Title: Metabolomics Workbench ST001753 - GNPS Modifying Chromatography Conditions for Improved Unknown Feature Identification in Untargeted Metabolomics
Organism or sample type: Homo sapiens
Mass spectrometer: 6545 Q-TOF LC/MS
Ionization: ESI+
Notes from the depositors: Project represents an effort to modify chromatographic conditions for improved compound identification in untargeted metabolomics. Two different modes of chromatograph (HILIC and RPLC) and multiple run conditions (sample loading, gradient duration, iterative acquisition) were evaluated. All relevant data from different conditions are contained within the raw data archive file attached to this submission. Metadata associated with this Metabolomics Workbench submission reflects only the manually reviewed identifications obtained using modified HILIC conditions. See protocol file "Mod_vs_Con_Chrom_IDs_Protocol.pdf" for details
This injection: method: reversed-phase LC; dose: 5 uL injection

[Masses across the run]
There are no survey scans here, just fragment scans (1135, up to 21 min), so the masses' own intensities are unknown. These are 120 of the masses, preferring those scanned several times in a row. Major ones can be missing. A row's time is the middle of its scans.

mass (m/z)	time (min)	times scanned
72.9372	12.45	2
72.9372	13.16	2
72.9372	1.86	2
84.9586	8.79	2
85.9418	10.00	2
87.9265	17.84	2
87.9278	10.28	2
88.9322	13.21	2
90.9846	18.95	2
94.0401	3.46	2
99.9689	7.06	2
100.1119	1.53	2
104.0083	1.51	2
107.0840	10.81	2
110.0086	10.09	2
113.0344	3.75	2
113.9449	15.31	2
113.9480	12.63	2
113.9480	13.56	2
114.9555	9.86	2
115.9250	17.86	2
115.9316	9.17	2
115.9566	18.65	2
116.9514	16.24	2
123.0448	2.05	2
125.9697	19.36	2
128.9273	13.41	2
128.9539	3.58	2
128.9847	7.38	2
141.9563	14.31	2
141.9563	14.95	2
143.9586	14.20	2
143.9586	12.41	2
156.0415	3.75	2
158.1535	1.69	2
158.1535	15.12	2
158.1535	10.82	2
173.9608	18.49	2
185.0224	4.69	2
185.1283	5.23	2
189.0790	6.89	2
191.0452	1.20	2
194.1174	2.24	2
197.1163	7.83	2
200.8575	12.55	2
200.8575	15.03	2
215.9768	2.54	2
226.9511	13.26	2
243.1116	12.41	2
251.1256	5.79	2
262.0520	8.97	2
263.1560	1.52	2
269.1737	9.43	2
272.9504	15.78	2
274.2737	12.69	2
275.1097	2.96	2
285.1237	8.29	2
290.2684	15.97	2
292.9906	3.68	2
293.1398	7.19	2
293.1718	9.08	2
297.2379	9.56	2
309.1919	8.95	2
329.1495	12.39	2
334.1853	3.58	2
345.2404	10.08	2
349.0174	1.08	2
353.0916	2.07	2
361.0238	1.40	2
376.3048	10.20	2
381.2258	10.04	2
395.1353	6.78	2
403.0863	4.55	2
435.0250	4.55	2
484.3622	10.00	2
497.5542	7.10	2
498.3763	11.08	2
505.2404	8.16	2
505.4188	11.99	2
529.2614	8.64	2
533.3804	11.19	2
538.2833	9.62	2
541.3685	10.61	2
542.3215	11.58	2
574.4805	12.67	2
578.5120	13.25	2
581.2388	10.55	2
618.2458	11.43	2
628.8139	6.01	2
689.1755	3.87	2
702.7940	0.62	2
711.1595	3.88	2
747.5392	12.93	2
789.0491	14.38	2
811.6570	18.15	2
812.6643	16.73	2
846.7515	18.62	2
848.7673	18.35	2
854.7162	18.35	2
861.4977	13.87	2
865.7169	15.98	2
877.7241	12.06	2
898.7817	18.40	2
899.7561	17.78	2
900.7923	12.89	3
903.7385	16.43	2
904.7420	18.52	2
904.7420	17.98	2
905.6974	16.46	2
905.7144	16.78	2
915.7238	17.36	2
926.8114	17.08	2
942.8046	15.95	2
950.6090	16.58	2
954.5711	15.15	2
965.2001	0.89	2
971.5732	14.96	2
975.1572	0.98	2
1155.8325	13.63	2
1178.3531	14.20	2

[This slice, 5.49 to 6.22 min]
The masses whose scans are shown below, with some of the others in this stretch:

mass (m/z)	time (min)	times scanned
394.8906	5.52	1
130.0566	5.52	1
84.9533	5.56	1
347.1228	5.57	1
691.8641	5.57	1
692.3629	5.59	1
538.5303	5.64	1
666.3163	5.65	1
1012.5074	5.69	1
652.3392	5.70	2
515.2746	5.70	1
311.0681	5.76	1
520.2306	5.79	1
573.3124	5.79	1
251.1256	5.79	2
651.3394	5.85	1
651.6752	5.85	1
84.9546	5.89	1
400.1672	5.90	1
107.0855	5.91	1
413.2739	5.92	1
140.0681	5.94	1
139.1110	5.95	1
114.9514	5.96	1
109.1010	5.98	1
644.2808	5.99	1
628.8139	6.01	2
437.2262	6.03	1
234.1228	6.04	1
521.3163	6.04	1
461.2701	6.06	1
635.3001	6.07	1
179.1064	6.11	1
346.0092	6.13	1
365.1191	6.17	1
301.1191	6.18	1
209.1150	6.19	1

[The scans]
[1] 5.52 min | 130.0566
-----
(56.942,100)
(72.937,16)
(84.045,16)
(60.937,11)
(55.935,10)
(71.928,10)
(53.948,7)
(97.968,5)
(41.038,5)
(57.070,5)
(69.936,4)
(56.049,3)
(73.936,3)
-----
Low-mass fragments fit 57.070 C4H9+.

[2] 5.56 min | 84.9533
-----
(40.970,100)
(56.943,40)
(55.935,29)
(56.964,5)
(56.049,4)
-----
Reads as inorganic or metal-containing ion. Confidence 0.80.

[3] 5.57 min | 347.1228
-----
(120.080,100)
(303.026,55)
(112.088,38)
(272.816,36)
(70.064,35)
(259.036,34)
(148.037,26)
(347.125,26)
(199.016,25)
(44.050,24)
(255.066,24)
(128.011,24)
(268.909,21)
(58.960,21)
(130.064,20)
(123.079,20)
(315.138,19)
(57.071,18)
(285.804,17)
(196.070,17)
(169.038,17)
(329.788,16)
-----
Low-mass fragments fit 70.064 C4H8N+, 57.071 C4H9+, 44.050 C2H6N+. Often a marker: 70.064 (proline immonium); isomers are possible.

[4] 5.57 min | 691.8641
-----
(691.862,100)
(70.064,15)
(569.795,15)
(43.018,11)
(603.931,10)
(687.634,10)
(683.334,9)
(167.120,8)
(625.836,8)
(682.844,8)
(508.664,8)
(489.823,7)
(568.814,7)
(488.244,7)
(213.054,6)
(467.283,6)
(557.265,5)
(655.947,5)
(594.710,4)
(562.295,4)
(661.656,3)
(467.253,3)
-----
Low-mass fragments fit 70.064 C4H8N+, 43.018 C2H3O+. Often a marker: 70.064 (proline immonium); isomers are possible.

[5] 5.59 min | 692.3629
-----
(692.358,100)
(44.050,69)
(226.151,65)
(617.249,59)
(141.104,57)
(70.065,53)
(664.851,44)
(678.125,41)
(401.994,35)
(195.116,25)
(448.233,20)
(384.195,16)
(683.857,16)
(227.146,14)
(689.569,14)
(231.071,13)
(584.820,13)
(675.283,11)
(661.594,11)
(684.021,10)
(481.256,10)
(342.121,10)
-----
Low-mass fragments fit 70.065 C4H8N+, 44.050 C2H6N+. Often a marker: 70.065 (proline immonium); isomers are possible.

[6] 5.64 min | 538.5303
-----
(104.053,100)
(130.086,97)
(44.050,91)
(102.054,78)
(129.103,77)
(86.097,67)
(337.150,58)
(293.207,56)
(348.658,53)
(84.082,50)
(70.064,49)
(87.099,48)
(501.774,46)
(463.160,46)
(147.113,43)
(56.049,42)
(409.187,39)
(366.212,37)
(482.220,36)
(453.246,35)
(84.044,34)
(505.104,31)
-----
Low-mass fragments fit 129.103 C6H13N2O+, 102.054 C4H8NO2+, 86.097 C5H12N+, 70.064 C4H8N+, 44.050 C2H6N+. Often a marker: 86.097 (leucine or isoleucine immonium), 70.064 (proline immonium); isomers are possible.

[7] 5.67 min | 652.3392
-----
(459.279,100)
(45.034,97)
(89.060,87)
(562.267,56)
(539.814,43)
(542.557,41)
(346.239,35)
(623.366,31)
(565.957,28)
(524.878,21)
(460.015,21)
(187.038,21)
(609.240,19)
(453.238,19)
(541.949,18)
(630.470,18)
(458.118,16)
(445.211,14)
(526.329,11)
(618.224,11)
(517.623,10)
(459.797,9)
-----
Low-mass fragments fit 89.060 C4H9O2+, 45.034 C2H5O+. Often a marker: 89.060 (polyethylene glycol unit); isomers are possible.

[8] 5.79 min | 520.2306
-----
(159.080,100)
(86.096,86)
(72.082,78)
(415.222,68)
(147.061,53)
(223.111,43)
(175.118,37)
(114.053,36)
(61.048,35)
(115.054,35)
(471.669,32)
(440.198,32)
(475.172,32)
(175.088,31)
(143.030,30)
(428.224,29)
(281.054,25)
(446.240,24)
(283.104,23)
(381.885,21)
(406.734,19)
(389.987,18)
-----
Neutral losses: C2H7N to 475.172. Low-mass fragments fit 115.054 C9H7+, 86.096 C5H12N+, 72.082 C4H10N+. Often a marker: 86.096 (leucine or isoleucine immonium); isomers are possible.

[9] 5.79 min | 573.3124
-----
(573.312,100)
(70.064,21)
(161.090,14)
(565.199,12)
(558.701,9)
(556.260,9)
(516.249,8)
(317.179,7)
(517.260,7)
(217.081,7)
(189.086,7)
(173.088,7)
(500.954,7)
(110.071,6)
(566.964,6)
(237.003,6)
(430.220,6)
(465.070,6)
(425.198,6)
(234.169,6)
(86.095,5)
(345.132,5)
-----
Low-mass fragments fit 86.095 C5H12N+, 70.064 C4H8N+. Often a marker: 86.095 (leucine or isoleucine immonium), 70.064 (proline immonium); isomers are possible.

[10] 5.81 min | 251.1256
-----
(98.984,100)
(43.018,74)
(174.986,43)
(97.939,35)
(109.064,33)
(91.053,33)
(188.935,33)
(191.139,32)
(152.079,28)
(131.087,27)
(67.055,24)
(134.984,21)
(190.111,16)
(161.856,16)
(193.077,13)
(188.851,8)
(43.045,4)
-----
Ion formula probably C12H20NaO4+. Confidence 0.52.

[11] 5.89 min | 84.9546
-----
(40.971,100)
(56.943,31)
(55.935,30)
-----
Reads as inorganic or metal-containing ion. Confidence 0.80.

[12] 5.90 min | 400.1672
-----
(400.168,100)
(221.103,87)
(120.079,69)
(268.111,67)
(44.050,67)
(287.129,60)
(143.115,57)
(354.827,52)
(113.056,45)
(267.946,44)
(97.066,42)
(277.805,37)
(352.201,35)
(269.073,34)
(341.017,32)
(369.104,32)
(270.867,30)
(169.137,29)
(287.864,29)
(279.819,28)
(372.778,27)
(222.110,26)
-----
Likely Quetiapine Sulfoxide, [O-][S+]1c2ccccc2N=C(N2CCN(CCOCCO)CC2)c2ccccc21 (C21H25N3O3S, [M+H]+).

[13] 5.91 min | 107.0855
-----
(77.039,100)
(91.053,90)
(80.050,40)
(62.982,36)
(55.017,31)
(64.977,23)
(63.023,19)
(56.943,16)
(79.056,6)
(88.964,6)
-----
Ion formula probably C8H11+. This spectrum alone may not be enough to confirm it. Confidence 0.84.

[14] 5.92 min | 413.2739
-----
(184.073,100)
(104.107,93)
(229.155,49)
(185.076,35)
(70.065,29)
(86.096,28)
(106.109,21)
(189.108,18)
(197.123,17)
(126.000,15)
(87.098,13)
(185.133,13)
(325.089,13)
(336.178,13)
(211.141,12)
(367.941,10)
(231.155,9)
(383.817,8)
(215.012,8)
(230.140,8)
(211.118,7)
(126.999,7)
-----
Low-mass fragments fit 104.107 C5H14NO+, 86.096 C5H12N+, 70.065 C4H8N+. Often a marker: 104.107 (choline), 70.065 (proline immonium); isomers are possible.

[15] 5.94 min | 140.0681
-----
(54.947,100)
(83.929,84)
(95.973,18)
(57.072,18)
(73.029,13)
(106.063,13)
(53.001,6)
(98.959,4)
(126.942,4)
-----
Reads as inorganic or metal-containing ion. Confidence 0.80.

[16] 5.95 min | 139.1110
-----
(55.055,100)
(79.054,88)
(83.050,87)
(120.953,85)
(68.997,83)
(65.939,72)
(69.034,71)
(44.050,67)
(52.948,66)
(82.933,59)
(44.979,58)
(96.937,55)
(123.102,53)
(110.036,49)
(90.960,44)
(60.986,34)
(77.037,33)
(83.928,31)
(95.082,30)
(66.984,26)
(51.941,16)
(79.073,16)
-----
Ion formula probably C9H15O+. Much of the strong signal is not assigned to this ion.

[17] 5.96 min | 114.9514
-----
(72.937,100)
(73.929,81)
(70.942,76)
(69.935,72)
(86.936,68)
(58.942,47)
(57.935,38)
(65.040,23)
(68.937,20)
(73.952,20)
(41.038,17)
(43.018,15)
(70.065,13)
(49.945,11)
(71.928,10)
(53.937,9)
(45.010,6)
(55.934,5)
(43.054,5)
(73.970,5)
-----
Reads as inorganic or metal-containing ion. Confidence 0.80.

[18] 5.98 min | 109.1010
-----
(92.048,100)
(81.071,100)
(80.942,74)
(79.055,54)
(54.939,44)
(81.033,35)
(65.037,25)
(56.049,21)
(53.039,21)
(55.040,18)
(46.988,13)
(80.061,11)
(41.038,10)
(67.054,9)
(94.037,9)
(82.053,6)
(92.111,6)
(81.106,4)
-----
Neutral losses: C4H8 to 53.039. Ion formula probably C8H13+. Possibly formed in the source. Much of the strong signal is not assigned to this ion.

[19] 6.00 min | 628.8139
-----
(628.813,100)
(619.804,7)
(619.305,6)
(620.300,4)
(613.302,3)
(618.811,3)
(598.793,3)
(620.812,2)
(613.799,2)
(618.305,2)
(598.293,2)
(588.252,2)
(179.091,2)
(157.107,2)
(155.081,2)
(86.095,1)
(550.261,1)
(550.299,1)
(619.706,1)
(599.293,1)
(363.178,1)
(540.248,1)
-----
Low-mass fragments fit 86.095 C5H12N+. Often a marker: 86.095 (leucine or isoleucine immonium); isomers are possible.

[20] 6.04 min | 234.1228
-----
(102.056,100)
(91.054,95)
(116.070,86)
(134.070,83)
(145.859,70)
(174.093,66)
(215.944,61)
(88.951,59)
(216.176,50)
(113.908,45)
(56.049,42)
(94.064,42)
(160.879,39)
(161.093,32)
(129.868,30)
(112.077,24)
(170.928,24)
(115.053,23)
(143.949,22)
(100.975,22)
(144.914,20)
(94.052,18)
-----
Low-mass fragments fit 116.070 C5H10NO2+, 91.054 C7H7+, 56.049 C3H6N+. Often a marker: 91.054 (benzyl or tropylium); isomers are possible.

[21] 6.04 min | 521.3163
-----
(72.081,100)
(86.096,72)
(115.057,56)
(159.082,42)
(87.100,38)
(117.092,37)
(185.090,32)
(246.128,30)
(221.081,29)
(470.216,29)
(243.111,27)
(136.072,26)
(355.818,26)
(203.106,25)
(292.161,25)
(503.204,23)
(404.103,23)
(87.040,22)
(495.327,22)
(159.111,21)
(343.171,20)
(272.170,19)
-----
Low-mass fragments fit 117.092 C6H13O2+, 86.096 C5H12N+, 72.081 C4H10N+. Often a marker: 86.096 (leucine or isoleucine immonium); isomers are possible.

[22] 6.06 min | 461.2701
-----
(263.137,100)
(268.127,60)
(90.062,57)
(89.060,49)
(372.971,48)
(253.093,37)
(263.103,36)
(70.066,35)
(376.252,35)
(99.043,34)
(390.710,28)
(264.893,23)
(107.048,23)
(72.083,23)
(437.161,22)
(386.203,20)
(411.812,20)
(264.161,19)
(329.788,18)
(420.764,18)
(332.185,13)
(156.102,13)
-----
Low-mass fragments fit 89.060 C4H9O2+, 70.066 C4H8N+. Often a marker: 89.060 (polyethylene glycol unit), 70.066 (proline immonium); isomers are possible.

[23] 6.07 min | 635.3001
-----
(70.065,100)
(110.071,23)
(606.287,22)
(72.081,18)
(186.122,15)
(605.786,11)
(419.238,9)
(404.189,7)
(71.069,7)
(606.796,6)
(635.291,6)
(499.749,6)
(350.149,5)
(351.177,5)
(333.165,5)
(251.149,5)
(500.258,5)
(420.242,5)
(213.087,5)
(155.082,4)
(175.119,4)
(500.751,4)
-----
Low-mass fragments fit 72.081 C4H10N+, 70.065 C4H8N+. Often a marker: 70.065 (proline immonium); isomers are possible.

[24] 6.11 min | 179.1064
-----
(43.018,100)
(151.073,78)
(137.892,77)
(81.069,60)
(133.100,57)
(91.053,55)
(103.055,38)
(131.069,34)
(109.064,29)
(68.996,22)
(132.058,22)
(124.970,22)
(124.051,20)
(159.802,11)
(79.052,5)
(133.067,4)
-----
Neutral losses: CH2O2 to 133.100. C11H15O2+; most likely C11H14O2 as [M+H]+. No structure assigned. Confidence 0.83.
Candidates for C11H14O2 [M+H]+, with the chance of each: Methyl eugenol, C=CCc1ccc(OC)c(OC)c1, p=39% | Methyl isoeugenol, CC=Cc1ccc(OC)c(OC)c1, p=12% | 2-Ethoxy-5-(1-propenyl)phenol, CC=Cc1ccc(OCC)c(O)c1, p=3% | other, p=46%

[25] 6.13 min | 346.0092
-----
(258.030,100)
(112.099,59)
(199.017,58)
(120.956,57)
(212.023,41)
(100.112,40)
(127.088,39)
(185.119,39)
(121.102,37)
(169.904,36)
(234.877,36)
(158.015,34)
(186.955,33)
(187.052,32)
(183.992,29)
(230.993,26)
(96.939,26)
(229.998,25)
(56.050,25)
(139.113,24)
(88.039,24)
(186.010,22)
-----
Low-mass fragments fit 121.102 C9H13+, 100.112 C6H14N+, 88.039 C3H6NO2+, 56.050 C3H6N+.

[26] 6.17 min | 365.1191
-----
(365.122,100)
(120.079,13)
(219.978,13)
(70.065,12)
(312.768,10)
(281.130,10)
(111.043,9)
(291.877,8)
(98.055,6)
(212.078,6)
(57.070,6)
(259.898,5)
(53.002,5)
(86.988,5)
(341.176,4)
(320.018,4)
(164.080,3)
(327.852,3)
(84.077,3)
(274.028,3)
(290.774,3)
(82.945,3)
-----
Low-mass fragments fit 70.065 C4H8N+, 57.070 C4H9+. Often a marker: 70.065 (proline immonium); isomers are possible.

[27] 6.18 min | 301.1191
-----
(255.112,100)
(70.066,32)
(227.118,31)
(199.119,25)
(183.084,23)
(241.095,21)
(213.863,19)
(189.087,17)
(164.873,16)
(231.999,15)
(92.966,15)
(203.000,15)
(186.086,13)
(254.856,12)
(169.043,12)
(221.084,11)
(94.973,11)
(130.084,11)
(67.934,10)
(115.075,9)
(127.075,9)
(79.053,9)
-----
Neutral losses: CH2O2 to 255.112, C2H2O3 to 227.118. C16H17N2O4+; most likely C16H16N2O4 as [M+H]+. No structure assigned.

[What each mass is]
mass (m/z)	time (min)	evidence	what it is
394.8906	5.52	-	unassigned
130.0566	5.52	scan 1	unassigned
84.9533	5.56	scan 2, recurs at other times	probably an inorganic or metal-containing ion (perhaps background, or a peak's tail)
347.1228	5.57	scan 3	unassigned
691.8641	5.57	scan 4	unassigned
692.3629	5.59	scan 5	unassigned
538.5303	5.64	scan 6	unassigned
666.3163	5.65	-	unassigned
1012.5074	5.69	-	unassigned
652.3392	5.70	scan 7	unassigned
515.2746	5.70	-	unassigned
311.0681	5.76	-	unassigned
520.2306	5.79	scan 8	unassigned
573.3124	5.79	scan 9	unassigned
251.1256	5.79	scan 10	tentatively C12H20NaO4+
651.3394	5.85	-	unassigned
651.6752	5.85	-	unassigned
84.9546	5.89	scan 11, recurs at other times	probably an inorganic or metal-containing ion (perhaps background, or a peak's tail)
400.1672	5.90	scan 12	likely Quetiapine Sulfoxide, C21H25N3O3S [M+H]+
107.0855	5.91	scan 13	tentatively C8H11+
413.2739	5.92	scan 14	unassigned
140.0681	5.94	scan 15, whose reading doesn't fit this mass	unassigned
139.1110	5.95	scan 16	tentatively C9H15O+ (the spectrum may be mixed)
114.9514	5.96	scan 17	probably an inorganic or metal-containing ion
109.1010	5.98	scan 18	tentatively C8H13+ (the spectrum may be mixed)
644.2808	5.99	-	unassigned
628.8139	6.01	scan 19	unassigned
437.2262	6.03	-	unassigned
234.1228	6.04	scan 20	unassigned
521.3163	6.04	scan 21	unassigned
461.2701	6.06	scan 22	unassigned
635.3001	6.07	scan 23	unassigned
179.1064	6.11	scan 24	probably C11H14O2 [M+H]+
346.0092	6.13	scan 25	unassigned
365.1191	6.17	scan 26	unassigned
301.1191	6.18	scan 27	probably C16H16N2O4 [M+H]+
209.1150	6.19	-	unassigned